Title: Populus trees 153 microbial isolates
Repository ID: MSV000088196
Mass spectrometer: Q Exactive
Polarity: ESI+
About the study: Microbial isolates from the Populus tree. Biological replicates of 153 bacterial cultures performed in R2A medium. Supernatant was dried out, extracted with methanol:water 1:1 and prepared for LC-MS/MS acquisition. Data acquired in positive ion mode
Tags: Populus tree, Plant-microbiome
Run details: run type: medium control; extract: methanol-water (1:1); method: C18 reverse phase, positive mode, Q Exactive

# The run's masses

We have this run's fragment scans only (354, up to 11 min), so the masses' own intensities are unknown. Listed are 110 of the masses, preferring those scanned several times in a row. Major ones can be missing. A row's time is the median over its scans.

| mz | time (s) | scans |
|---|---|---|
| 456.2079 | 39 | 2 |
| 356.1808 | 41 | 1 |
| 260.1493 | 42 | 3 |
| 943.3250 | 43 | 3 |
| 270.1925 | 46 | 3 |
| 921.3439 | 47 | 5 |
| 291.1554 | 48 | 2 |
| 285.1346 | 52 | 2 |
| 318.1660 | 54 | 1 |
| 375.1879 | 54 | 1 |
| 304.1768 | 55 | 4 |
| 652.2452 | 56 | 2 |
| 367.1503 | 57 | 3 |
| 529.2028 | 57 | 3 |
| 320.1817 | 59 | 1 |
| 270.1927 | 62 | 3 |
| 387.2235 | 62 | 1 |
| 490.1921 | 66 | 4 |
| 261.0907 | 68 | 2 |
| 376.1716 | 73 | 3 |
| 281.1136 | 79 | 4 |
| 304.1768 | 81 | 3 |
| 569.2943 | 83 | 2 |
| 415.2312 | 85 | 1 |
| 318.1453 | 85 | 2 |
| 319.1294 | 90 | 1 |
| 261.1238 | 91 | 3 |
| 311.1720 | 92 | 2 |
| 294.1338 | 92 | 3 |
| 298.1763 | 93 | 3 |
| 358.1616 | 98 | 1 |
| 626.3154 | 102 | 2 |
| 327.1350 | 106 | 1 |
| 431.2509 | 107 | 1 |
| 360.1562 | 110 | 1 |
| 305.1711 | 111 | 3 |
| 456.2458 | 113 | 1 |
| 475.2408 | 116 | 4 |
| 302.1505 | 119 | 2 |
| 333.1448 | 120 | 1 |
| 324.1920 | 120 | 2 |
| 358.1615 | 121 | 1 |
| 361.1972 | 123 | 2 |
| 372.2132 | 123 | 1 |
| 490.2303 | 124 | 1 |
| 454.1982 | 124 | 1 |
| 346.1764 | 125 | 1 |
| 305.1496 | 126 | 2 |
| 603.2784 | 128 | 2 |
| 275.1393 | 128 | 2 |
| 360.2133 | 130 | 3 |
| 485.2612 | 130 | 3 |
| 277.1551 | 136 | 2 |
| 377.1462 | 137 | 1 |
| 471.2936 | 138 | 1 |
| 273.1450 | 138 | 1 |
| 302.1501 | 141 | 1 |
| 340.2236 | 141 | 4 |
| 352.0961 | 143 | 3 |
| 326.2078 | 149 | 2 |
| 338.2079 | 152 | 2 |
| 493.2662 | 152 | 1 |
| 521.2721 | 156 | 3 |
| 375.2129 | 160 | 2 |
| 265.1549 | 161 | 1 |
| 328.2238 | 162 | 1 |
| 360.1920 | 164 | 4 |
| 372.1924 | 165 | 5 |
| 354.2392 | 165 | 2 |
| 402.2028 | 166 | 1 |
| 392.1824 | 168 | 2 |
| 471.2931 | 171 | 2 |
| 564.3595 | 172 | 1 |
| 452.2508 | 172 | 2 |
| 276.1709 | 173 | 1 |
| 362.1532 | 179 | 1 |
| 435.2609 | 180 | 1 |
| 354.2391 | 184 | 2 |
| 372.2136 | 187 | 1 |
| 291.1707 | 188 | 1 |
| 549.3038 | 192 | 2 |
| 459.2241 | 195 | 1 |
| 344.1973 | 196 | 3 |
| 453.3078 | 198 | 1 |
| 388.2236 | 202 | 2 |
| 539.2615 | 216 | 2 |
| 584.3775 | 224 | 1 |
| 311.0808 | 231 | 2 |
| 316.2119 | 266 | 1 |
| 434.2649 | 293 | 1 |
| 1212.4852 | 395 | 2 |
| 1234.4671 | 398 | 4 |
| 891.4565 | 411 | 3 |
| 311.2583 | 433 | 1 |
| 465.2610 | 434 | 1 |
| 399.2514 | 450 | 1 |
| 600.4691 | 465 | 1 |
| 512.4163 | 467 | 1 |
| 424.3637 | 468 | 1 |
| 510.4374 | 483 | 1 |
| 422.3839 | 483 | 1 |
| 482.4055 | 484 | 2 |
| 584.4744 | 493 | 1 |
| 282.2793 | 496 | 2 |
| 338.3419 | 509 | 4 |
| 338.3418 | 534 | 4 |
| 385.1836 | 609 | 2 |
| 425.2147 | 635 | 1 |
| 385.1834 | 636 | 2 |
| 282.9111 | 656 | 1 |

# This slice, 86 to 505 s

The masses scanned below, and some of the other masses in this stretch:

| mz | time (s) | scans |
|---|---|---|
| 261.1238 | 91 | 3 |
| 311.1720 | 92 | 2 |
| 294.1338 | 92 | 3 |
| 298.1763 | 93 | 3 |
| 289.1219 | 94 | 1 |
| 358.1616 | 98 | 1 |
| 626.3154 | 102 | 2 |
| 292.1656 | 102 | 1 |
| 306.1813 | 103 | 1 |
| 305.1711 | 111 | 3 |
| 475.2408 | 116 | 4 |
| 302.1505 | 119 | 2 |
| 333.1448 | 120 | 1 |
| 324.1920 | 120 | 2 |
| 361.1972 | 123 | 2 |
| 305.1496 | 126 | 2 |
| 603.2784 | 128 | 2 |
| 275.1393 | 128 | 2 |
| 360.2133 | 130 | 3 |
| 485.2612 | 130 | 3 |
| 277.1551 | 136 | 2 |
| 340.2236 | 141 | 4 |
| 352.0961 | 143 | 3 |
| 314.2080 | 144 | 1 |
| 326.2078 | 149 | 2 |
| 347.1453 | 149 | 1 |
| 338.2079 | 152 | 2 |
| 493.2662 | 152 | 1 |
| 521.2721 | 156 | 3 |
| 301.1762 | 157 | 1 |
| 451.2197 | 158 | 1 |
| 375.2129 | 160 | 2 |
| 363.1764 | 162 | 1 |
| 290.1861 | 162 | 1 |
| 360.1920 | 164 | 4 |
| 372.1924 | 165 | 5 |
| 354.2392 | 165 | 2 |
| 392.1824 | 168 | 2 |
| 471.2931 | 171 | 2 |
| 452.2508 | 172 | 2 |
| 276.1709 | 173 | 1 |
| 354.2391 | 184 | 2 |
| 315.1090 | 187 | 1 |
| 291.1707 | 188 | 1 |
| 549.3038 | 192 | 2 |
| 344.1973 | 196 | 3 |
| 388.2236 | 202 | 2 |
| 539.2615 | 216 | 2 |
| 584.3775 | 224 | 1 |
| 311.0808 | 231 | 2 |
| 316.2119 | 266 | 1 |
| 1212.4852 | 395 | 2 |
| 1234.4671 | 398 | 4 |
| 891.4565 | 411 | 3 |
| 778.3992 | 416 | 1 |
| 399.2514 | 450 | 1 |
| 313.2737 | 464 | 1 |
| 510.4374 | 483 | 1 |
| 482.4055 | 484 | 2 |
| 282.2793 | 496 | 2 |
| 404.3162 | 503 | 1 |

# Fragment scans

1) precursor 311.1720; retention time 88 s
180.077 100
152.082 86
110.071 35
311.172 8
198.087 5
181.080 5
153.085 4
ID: Ion C14H23N4O4+, likely [M+H]+ of C14H22N4O4; structure open. Class: Carboxylic acids and derivatives.
Peaks: 311.172 C14H23N4O4+ precursor; 198.087 C8H12N3O3+ loss of C6H11NO; 180.077 C8H10N3O2+ loss of C6H13NO2; 152.082 C7H10N3O+ loss of C7H13NO3; 110.071 C5H8N3+
Structure candidates for C14H22N4O4 [M+H]+, most likely first: CC(=O)NC(Cc1cnc[nH]1)C(=O)NC(CC(C)C)C(=O)O (in silico) (0.06); CCC(C)C(NC(=O)C(Cc1cnc[nH]1)NC(C)=O)C(=O)O (in silico) (0.05); none of these (0.89)

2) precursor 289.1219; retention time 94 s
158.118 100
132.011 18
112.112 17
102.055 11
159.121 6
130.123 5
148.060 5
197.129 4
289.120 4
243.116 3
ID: Level 4: C12H20N2O4S | [M+H]+.
Peaks: 289.120 C12H21N2O4S+ precursor; 158.118 C8H16NO2+ loss of C4H5NO2S; 148.060 C5H10NO4+ loss of C7H11NS; 132.011 C4H6NO2S+ loss of C8H15NO2; 130.123 C7H16NO+ loss of C5H5NO3S; 112.112 C7H14N+ loss of C5H7NO4S; 102.055 C4H8NO2+ loss of C8H13NO2S

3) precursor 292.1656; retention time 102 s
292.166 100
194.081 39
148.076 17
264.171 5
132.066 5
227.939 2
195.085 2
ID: Formula only (level 4): ion C15H22N3O3+; adduct uncertain.
Peaks: 292.166 C15H22N3O3+ precursor; 264.171 C14H22N3O2+ loss of CO; 194.081 C10H12NO3+ loss of C5H10N2; 148.076 C9H10NO+ loss of C6H12N2O2; 132.066 C5H10NO3+ loss of C10H12N2

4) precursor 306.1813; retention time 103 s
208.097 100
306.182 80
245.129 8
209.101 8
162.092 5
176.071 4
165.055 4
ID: Tentative composition C16H24N3O3+. Another ion of the same compound would help confirm this.
Peaks: 306.182 C16H24N3O3+ precursor; 245.129 C14H17N2O2+ loss of C2H7NO; 208.097 C11H14NO3+ loss of C5H10N2; 162.092 C10H12NO+ loss of C6H12N2O2

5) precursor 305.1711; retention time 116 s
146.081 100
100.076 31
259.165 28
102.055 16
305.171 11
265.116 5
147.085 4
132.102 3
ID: Ion C13H25N2O6+, likely [M+H]+ of C13H24N2O6; structure open. Class: Carboxylic acids and derivatives.
Peaks: 305.171 C13H25N2O6+ precursor; 259.165 C12H23N2O4+ loss of CH2O2; 146.081 C6H12NO3+ loss of C7H13NO3; 102.055 C4H8NO2+; 100.076 C5H10NO+

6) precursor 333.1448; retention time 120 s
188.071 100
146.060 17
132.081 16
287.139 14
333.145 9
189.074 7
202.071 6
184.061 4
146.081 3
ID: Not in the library, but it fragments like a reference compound (O=C(O)CCCC(NC(Cc1c[nH]c2ccccc12)C(=O)O)C(=O)O) offset by -15.9949 = -O. So [M+H]+ of C17H20N2O5. Likely change: one oxygen fewer (a deoxy form). Treat the relationship as a lead only.
Peaks: 333.145 C17H21N2O5+ precursor; 287.139 C16H19N2O3+ loss of CH2O2; 202.071 C8H12NO5+ loss of C9H9N; 188.071 C11H10NO2+ loss of C6H11NO3; 146.081 C6H12NO3+ loss of C11H9NO2; 146.060 C9H8NO+ loss of C8H13NO4; 132.081 C9H10N+

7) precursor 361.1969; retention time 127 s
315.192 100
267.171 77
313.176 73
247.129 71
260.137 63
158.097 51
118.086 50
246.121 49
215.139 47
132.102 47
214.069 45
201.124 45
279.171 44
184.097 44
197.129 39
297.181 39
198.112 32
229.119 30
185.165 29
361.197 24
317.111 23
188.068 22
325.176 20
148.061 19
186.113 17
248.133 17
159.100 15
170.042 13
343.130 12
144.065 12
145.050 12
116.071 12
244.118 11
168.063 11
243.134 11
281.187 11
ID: Ion C16H29N2O7+, likely [M+H]+ of C16H28N2O7; structure open. Class: Carboxylic acids and derivatives.
Peaks: 361.197 C16H29N2O7+ precursor; 325.176 C16H25N2O5+ loss of 2 H2O; 315.192 C15H27N2O5+ loss of CH2O2; 313.176 C15H25N2O5+ loss of CH4O2; 297.181 C15H25N2O4+ loss of CH2O2 + H2O; 281.187 C15H25N2O3+ loss of CH4O4; 279.171 C15H23N2O3+; 267.171 C14H23N2O3+ loss of C2H6O4; 247.129 C10H19N2O5+ loss of C6H10O2; 244.118 C11H18NO5+ loss of C5H11NO2; 243.134 C11H19N2O4+ loss of C5H10O3; 229.119 C10H17N2O4+ loss of C6H12O3; 215.139 C10H19N2O3+ loss of C6H10O4; 201.124 C9H17N2O3+ loss of C7H12O4; 198.112 C10H16NO3+ loss of C6H13NO4; 197.129 C10H17N2O2+ loss of C6H12O5; 186.113 C9H16NO3+ loss of C7H13NO4; 185.165 C10H21N2O+ loss of C6H8O6; 184.097 C9H14NO3+ loss of C7H15NO4; 158.097 C11H12N+; 148.061 C5H10NO4+; 145.050 C6H9O4+; 144.065 C6H10NO3+; 132.102 C6H14NO2+; 118.086 C5H12NO2+; 116.071 C5H10NO2+

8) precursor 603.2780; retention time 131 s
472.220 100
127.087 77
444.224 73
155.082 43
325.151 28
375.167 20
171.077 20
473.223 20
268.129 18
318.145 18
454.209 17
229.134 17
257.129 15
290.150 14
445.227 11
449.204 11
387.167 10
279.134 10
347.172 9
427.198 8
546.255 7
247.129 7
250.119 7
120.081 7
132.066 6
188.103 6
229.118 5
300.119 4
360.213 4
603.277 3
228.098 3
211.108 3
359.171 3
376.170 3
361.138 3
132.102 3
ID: Ion C28H39N6O9+, likely [M+H]+ of C28H38N6O9; structure open.
Peaks: 603.277 C28H39N6O9+ precursor; 546.255 C26H36N5O8+ loss of C2H3NO; 472.220 C23H30N5O6+ loss of C5H9NO3; 449.204 C21H29N4O7+ loss of C7H10N2O2; 387.167 C19H23N4O5+; 375.167 C18H23N4O5+; 347.172 C17H23N4O4+; 318.145 C16H20N3O4+; 300.119 C12H18N3O6+; 290.150 C15H20N3O3+; 279.134 C14H19N2O4+; 268.129 C12H18N3O4+; 257.129 C15H17N2O2+; 250.119 C12H16N3O3+; 247.129 C10H19N2O5+; 229.134 C14H17N2O+; 229.118 C10H17N2O4+; 188.103 C7H14N3O3+; 171.077 C7H11N2O3+; 155.082 C7H11N2O2+; 132.066 C5H10NO3+; 127.087 C6H11N2O+; 120.081 C8H10N+
Structure candidates for C28H38N6O9 [M+H]+, most likely first: NCC(=O)N1CCCC1C(=O)N1CC(O)CC1C(=O)NCC(=O)NC(Cc1ccccc1)C(=O)N1CC(O)CC1C(=O)O (in silico) (0.17); NCC(=O)N1CCCC1C(=O)NC(Cc1ccc(O)cc1)C(=O)NCC(=O)N1CCCC1C(=O)N1CC(O)CC1C(=O)O (0.03); none of these (0.80)

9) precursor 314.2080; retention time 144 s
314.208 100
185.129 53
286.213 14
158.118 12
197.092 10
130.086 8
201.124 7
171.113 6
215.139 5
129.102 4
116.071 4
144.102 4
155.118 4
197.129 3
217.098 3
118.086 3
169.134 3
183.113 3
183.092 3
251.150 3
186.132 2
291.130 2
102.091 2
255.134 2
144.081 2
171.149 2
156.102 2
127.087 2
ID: Tentative composition C15H28N3O4+. A better scan would help confirm this.
Peaks: 314.208 C15H28N3O4+ precursor; 286.213 C14H28N3O3+ loss of CO; 215.139 C10H19N2O3+ loss of C5H9NO; 201.124 C9H17N2O3+ loss of C6H11NO; 197.129 C10H17N2O2+ loss of C5H11NO2; 197.092 C9H13N2O3+ loss of C6H15NO; 185.129 C9H17N2O2+ loss of C6H11NO2; 183.113 C9H15N2O2+ loss of C6H13NO2; 183.092 C12H11N2+; 171.113 C8H15N2O2+ loss of C7H13NO2; 169.134 C9H17N2O+ loss of C6H11NO3; 158.118 C8H16NO2+ loss of C7H12N2O2; 155.118 C8H15N2O+ loss of C7H13NO3; 144.102 C7H14NO2+ loss of C8H14N2O2; 130.086 C6H12NO2+ loss of C9H16N2O2; 129.102 C6H13N2O+ loss of C9H15NO3; 118.086 C5H12NO2+ loss of C10H16N2O2; 116.071 C5H10NO2+ loss of C10H18N2O2
Structure candidates for C15H27N3O4 [M+H]+, most likely first: Pro-Val-Val, CC(C)C(NC(=O)C(NC(=O)C1CCCN1)C(C)C)C(=O)O (0.07); Val-Pro-Val, CC(C)C(N)C(=O)N1CCCC1C(=O)NC(C(=O)O)C(C)C (0.07); CC(C)CC1NC(=O)C(C(C)C)NC(=O)C(C(C)O)NC1=O (in silico) (0.03); none of these (0.83)

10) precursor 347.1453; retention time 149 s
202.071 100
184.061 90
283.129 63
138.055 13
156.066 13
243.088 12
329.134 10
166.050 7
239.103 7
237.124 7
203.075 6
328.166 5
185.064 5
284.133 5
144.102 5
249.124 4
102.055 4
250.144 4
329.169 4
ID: Ion C14H23N2O8+, likely [M+H]+ of C14H22N2O8; structure open. Class: Carboxylic acids and derivatives.
Peaks: 329.134 C14H21N2O7+ loss of H2O; 283.129 C13H19N2O5+ loss of CH2O2 + H2O; 249.124 C13H17N2O3+; 239.103 C11H15N2O4+ loss of C3H8O4; 237.124 C12H17N2O3+ loss of C2H6O5; 202.071 C8H12NO5+ loss of C6H11NO3; 184.061 C8H10NO4+ loss of C6H13NO4; 166.050 C8H8NO3+ loss of C6H15NO5; 156.066 C7H10NO3+ loss of C7H13NO5; 144.102 C7H14NO2+; 138.055 C7H8NO2+; 102.055 C4H8NO2+

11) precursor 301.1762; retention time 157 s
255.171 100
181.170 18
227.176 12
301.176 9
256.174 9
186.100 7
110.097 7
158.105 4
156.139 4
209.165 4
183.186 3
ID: Ion C14H25N2O5+, likely [M+H]+ of C14H24N2O5; structure open. Class: Carboxylic acids and derivatives.
Peaks: 301.176 C14H25N2O5+ precursor; 255.171 C13H23N2O3+ loss of CH2O2; 227.176 C12H23N2O2+ loss of C2H2O3; 181.170 C11H21N2+ loss of C3H4O5; 110.097 C7H12N+ loss of C7H13NO5

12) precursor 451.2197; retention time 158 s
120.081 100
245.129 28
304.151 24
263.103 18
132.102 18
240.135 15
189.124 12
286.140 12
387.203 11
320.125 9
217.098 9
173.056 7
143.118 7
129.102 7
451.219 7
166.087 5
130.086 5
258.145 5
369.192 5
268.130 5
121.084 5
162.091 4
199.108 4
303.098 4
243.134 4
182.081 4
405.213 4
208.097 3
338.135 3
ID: Ion C21H31N4O7+, likely [M+H]+ of C21H30N4O7; structure open. Class: Polypeptides.
Peaks: 451.219 C21H31N4O7+ precursor; 387.203 C20H27N4O4+ loss of CH2O2 + H2O; 320.125 C15H18N3O5+ loss of C6H13NO2; 304.151 C12H22N3O6+ loss of C9H9NO; 286.140 C12H20N3O5+ loss of C9H11NO2; 268.130 C12H18N3O4+ loss of C9H13NO3; 263.103 C13H15N2O4+ loss of C8H16N2O3; 258.145 C11H20N3O4+ loss of C10H11NO3; 245.129 C14H17N2O2+; 240.135 C11H18N3O3+; 217.098 C12H13N2O2+; 189.124 C8H17N2O3+; 173.056 C6H9N2O4+; 166.087 C9H12NO2+; 162.091 C10H12NO+; 143.118 C7H15N2O+; 132.102 C6H14NO2+; 130.086 C6H12NO2+; 129.102 C6H13N2O+; 120.081 C8H10N+

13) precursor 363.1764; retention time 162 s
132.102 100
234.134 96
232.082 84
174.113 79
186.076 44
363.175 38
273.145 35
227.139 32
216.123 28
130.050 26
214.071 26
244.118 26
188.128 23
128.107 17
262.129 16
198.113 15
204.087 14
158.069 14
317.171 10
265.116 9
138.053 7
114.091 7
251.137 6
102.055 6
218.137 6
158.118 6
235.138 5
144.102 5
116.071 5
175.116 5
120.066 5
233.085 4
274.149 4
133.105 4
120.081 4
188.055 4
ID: Ion C15H27N2O8+, likely [M+H]+ of C15H26N2O8; structure open.
Peaks: 363.175 C15H27N2O8+ precursor; 317.171 C14H25N2O6+ loss of CH2O2; 273.145 C12H21N2O5+ loss of C3H6O3; 262.129 C11H20NO6+ loss of C4H7NO2; 244.118 C11H18NO5+ loss of C4H9NO3; 234.134 C10H20NO5+ loss of C5H7NO3; 232.082 C9H14NO6+ loss of C6H13NO2; 227.139 C11H19N2O3+ loss of C4H8O5; 216.123 C10H18NO4+ loss of C5H9NO4; 214.071 C9H12NO5+ loss of C6H15NO3; 204.087 C8H14NO5+ loss of C7H13NO3; 198.113 C10H16NO3+ loss of C5H11NO5; 188.128 C9H18NO3+ loss of C6H9NO5; 186.076 C8H12NO4+ loss of C7H15NO4; 174.113 C8H16NO3+ loss of C7H11NO5; 158.118 C8H16NO2+; 144.102 C7H14NO2+; 132.102 C6H14NO2+; 130.050 C5H8NO3+; 128.107 C7H14NO+; 120.066 C4H10NO3+; 116.071 C5H10NO2+; 114.091 C6H12NO+; 102.055 C4H8NO2+

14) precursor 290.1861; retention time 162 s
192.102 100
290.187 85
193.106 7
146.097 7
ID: Candidate ion formulas, none certain: C16H24N3O2+, score 0.68. Top candidate: [M+H]+ of C16H23N3O2. Assuming C16H24N3O2+: assigned ions: 192.102 C11H14NO2+, 146.097 C10H12N+.

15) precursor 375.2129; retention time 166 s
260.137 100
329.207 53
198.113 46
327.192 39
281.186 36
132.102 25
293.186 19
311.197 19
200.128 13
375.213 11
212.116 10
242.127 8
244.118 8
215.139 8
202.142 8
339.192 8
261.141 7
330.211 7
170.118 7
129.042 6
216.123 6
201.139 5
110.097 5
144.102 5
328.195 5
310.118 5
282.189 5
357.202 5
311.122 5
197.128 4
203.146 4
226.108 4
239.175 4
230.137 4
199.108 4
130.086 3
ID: Ion C17H31N2O7+, likely [M+H]+ of C17H30N2O7; structure open. Class: Carboxylic acids and derivatives.
Peaks: 375.213 C17H31N2O7+ precursor; 357.202 C17H29N2O6+ loss of H2O; 339.192 C17H27N2O5+ loss of 2 H2O; 329.207 C16H29N2O5+ loss of CH2O2; 327.192 C16H27N2O5+ loss of CH4O2; 311.197 C16H27N2O4+ loss of CH2O2 + H2O; 293.186 C16H25N2O3+; 281.186 C15H25N2O3+ loss of C2H6O4; 244.118 C11H18NO5+ loss of C6H13NO2; 216.123 C10H18NO4+ loss of C7H13NO3; 215.139 C10H19N2O3+ loss of C7H12O4; 201.139 C13H17N2+; 200.128 C10H18NO3+ loss of C7H13NO4; 198.113 C10H16NO3+ loss of C7H15NO4; 197.128 C10H17N2O2+ loss of C7H14O5; 170.118 C9H16NO2+; 144.102 C7H14NO2+; 132.102 C6H14NO2+; 110.097 C7H12N+

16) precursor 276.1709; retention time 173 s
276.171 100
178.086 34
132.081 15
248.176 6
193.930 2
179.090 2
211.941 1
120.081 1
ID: Tentative composition C15H22N3O2+. Another ion of the same compound would help confirm this.
Peaks: 276.171 C15H22N3O2+ precursor; 248.176 C14H22N3O+ loss of CO; 178.086 C10H12NO2+ loss of C5H10N2; 132.081 C9H10N+ loss of C6H12N2O2

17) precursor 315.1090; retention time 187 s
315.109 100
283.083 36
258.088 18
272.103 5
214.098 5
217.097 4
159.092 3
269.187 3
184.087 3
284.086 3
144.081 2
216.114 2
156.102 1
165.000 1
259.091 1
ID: Ion C15H15N4O4+, likely [M+H]+ of C15H14N4O4; structure open.
Peaks: 315.109 C15H15N4O4+ precursor; 283.083 C14H11N4O3+ loss of CH4O; 272.103 C14H14N3O3+ loss of HNCO; 258.088 C13H12N3O3+ loss of C2H3NO; 217.097 C12H13N2O2+ loss of C3H2N2O2; 216.114 C12H14N3O+ loss of C3HNO3; 214.098 C12H12N3O+ loss of C3H3NO3; 184.087 C11H10N3+ loss of C4H5NO4; 159.092 C10H11N2+ loss of C5H4N2O4; 144.081 C10H10N+ loss of C5H5N3O4

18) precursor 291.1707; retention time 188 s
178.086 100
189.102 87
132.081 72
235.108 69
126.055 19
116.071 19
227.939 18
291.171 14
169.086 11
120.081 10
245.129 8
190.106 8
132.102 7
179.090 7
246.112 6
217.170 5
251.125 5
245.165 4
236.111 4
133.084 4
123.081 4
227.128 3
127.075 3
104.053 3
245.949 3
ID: Ion C16H23N2O3+, likely [M+H]+ of C16H22N2O3; structure open.
Peaks: 291.171 C16H23N2O3+ precursor; 246.112 C14H16NO3+ loss of C2H7N; 245.165 C15H21N2O+ loss of CH2O2; 245.129 C14H17N2O2+ loss of C2H6O; 235.108 C12H15N2O3+ loss of C4H8; 217.170 C14H21N2+ loss of C2H2O3; 189.102 C11H13N2O+ loss of C5H10O2; 178.086 C10H12NO2+ loss of C6H11NO; 169.086 C9H13O3+ loss of C7H10N2; 132.102 C6H14NO2+ loss of C10H9NO; 132.081 C9H10N+ loss of C7H13NO3; 126.055 C6H8NO2+ loss of C10H15NO; 120.081 C8H10N+ loss of C8H13NO3; 116.071 C5H10NO2+ loss of C11H13NO

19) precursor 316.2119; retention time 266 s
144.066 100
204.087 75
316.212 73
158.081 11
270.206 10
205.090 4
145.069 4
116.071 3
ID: Ion C16H30NO5+, likely [M+H]+ of C16H29NO5; structure open. Class: Carboxylic acids and derivatives.
Peaks: 316.212 C16H30NO5+ precursor; 270.206 C15H28NO3+ loss of CH2O2; 204.087 C8H14NO5+ loss of C8H16; 158.081 C7H12NO3+ loss of C9H18O2; 144.066 C6H10NO3+ loss of C10H20O2

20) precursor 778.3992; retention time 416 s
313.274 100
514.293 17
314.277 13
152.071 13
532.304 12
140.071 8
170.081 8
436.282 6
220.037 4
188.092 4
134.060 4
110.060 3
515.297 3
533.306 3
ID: Small ions: 170.081 C8H12NO3+, 152.071 C8H10NO2+, 140.071 C7H10NO2+.

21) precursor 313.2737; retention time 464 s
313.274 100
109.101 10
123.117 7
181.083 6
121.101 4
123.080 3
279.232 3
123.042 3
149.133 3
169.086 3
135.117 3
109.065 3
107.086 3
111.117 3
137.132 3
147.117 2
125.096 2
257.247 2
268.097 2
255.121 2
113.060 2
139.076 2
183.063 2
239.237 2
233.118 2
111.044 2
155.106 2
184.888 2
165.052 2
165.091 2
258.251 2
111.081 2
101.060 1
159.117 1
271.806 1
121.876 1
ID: Ion formula C19H37O3+; adduct and structure open.
Peaks: 313.274 C19H37O3+ precursor; 279.232 C18H31O2+; 257.247 C16H33O2+ loss of C3H4O; 239.237 C16H31O+ loss of C3H6O2; 159.117 C12H15+; 155.106 C9H15O2+ loss of C10H22O; 149.133 C11H17+; 147.117 C11H15+; 139.076 C8H11O2+; 137.132 C10H17+ loss of C9H20O3; 135.117 C10H15+; 125.096 C8H13O+ loss of C11H24O2; 123.117 C9H15+ loss of C10H22O3; 123.080 C8H11O+; 121.101 C9H13+; 113.060 C6H9O2+; 111.117 C8H15+; 111.081 C7H11O+; 111.044 C6H7O2+; 109.101 C8H13+; 109.065 C7H9O+; 107.086 C8H11+; 101.060 C5H9O2+

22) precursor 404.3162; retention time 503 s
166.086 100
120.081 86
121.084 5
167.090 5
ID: Likely Phe-C16:0, CCCCCCCCCCCCCCCC(=O)NC(Cc1ccccc1)C(=O)O or a close isomer (C25H41NO3, [M+H]+). Class: Carboxylic acids and derivatives.
Peaks: 166.086 C9H12NO2+; 120.081 C8H10N+

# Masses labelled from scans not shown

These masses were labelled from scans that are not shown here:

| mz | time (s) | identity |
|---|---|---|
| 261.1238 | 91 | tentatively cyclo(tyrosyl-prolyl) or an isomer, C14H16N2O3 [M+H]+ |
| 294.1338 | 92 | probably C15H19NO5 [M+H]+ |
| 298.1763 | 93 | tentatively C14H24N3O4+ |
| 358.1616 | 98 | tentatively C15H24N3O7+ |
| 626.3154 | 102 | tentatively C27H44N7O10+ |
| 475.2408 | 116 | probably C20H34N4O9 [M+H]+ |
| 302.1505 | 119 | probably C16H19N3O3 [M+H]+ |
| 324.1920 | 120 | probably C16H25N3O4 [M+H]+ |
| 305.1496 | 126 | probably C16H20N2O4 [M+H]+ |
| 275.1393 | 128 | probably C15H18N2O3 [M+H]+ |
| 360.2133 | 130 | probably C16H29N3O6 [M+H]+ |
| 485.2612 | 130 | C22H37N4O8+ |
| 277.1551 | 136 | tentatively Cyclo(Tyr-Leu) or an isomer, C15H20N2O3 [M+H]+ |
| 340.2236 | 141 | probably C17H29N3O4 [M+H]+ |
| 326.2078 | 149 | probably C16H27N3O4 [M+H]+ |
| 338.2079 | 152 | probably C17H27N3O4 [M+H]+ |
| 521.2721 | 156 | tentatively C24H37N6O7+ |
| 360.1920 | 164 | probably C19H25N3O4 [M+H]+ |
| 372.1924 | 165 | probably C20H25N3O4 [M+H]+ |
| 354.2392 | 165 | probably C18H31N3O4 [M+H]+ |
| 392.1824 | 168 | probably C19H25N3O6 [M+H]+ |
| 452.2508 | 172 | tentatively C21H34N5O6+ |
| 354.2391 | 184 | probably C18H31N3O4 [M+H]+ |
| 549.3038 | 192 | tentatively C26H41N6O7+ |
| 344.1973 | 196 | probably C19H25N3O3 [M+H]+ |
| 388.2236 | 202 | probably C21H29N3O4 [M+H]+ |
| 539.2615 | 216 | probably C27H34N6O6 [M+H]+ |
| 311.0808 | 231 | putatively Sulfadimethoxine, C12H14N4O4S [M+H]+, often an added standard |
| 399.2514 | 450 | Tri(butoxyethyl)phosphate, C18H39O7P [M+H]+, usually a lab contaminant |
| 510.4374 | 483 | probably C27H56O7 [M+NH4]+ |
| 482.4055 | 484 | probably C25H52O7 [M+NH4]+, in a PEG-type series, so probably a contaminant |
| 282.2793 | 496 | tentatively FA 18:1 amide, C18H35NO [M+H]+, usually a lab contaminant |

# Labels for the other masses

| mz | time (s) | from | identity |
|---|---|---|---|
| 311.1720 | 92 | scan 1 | probably C14H22N4O4 [M+H]+ |
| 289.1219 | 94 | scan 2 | probably C12H20N2O4S [M+H]+ |
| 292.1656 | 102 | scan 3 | C15H22N3O3+ |
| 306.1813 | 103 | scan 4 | tentatively C16H24N3O3+ |
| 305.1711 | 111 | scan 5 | probably C13H24N2O6 [M+H]+ |
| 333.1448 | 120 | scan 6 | probably C17H20N2O5 [M+H]+ |
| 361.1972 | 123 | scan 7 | probably C16H28N2O7 [M+H]+ |
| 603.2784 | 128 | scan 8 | probably C28H38N6O9 [M+H]+ |
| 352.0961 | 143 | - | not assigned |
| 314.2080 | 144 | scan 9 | tentatively C15H28N3O4+ |
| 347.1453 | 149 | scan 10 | probably C14H22N2O8 [M+H]+ |
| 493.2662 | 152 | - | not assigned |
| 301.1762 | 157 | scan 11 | probably C14H24N2O5 [M+H]+ |
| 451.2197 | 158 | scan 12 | probably C21H30N4O7 [M+H]+ |
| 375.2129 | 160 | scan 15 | probably C17H30N2O7 [M+H]+ |
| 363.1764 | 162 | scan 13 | probably C15H26N2O8 [M+H]+ |
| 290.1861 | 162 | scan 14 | not assigned |
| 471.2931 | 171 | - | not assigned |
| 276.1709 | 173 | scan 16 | tentatively C15H22N3O2+ |
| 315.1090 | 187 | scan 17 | probably C15H14N4O4 [M+H]+ |
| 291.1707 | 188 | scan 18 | probably C16H22N2O3 [M+H]+ |
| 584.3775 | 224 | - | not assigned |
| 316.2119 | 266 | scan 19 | probably C16H29NO5 [M+H]+ |
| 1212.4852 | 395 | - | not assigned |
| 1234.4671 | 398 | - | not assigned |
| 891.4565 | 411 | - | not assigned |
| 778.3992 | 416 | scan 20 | not assigned |
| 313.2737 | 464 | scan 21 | C19H37O3+ |
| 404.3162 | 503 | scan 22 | likely Phe-C16:0 or an isomer, C25H41NO3 [M+H]+ |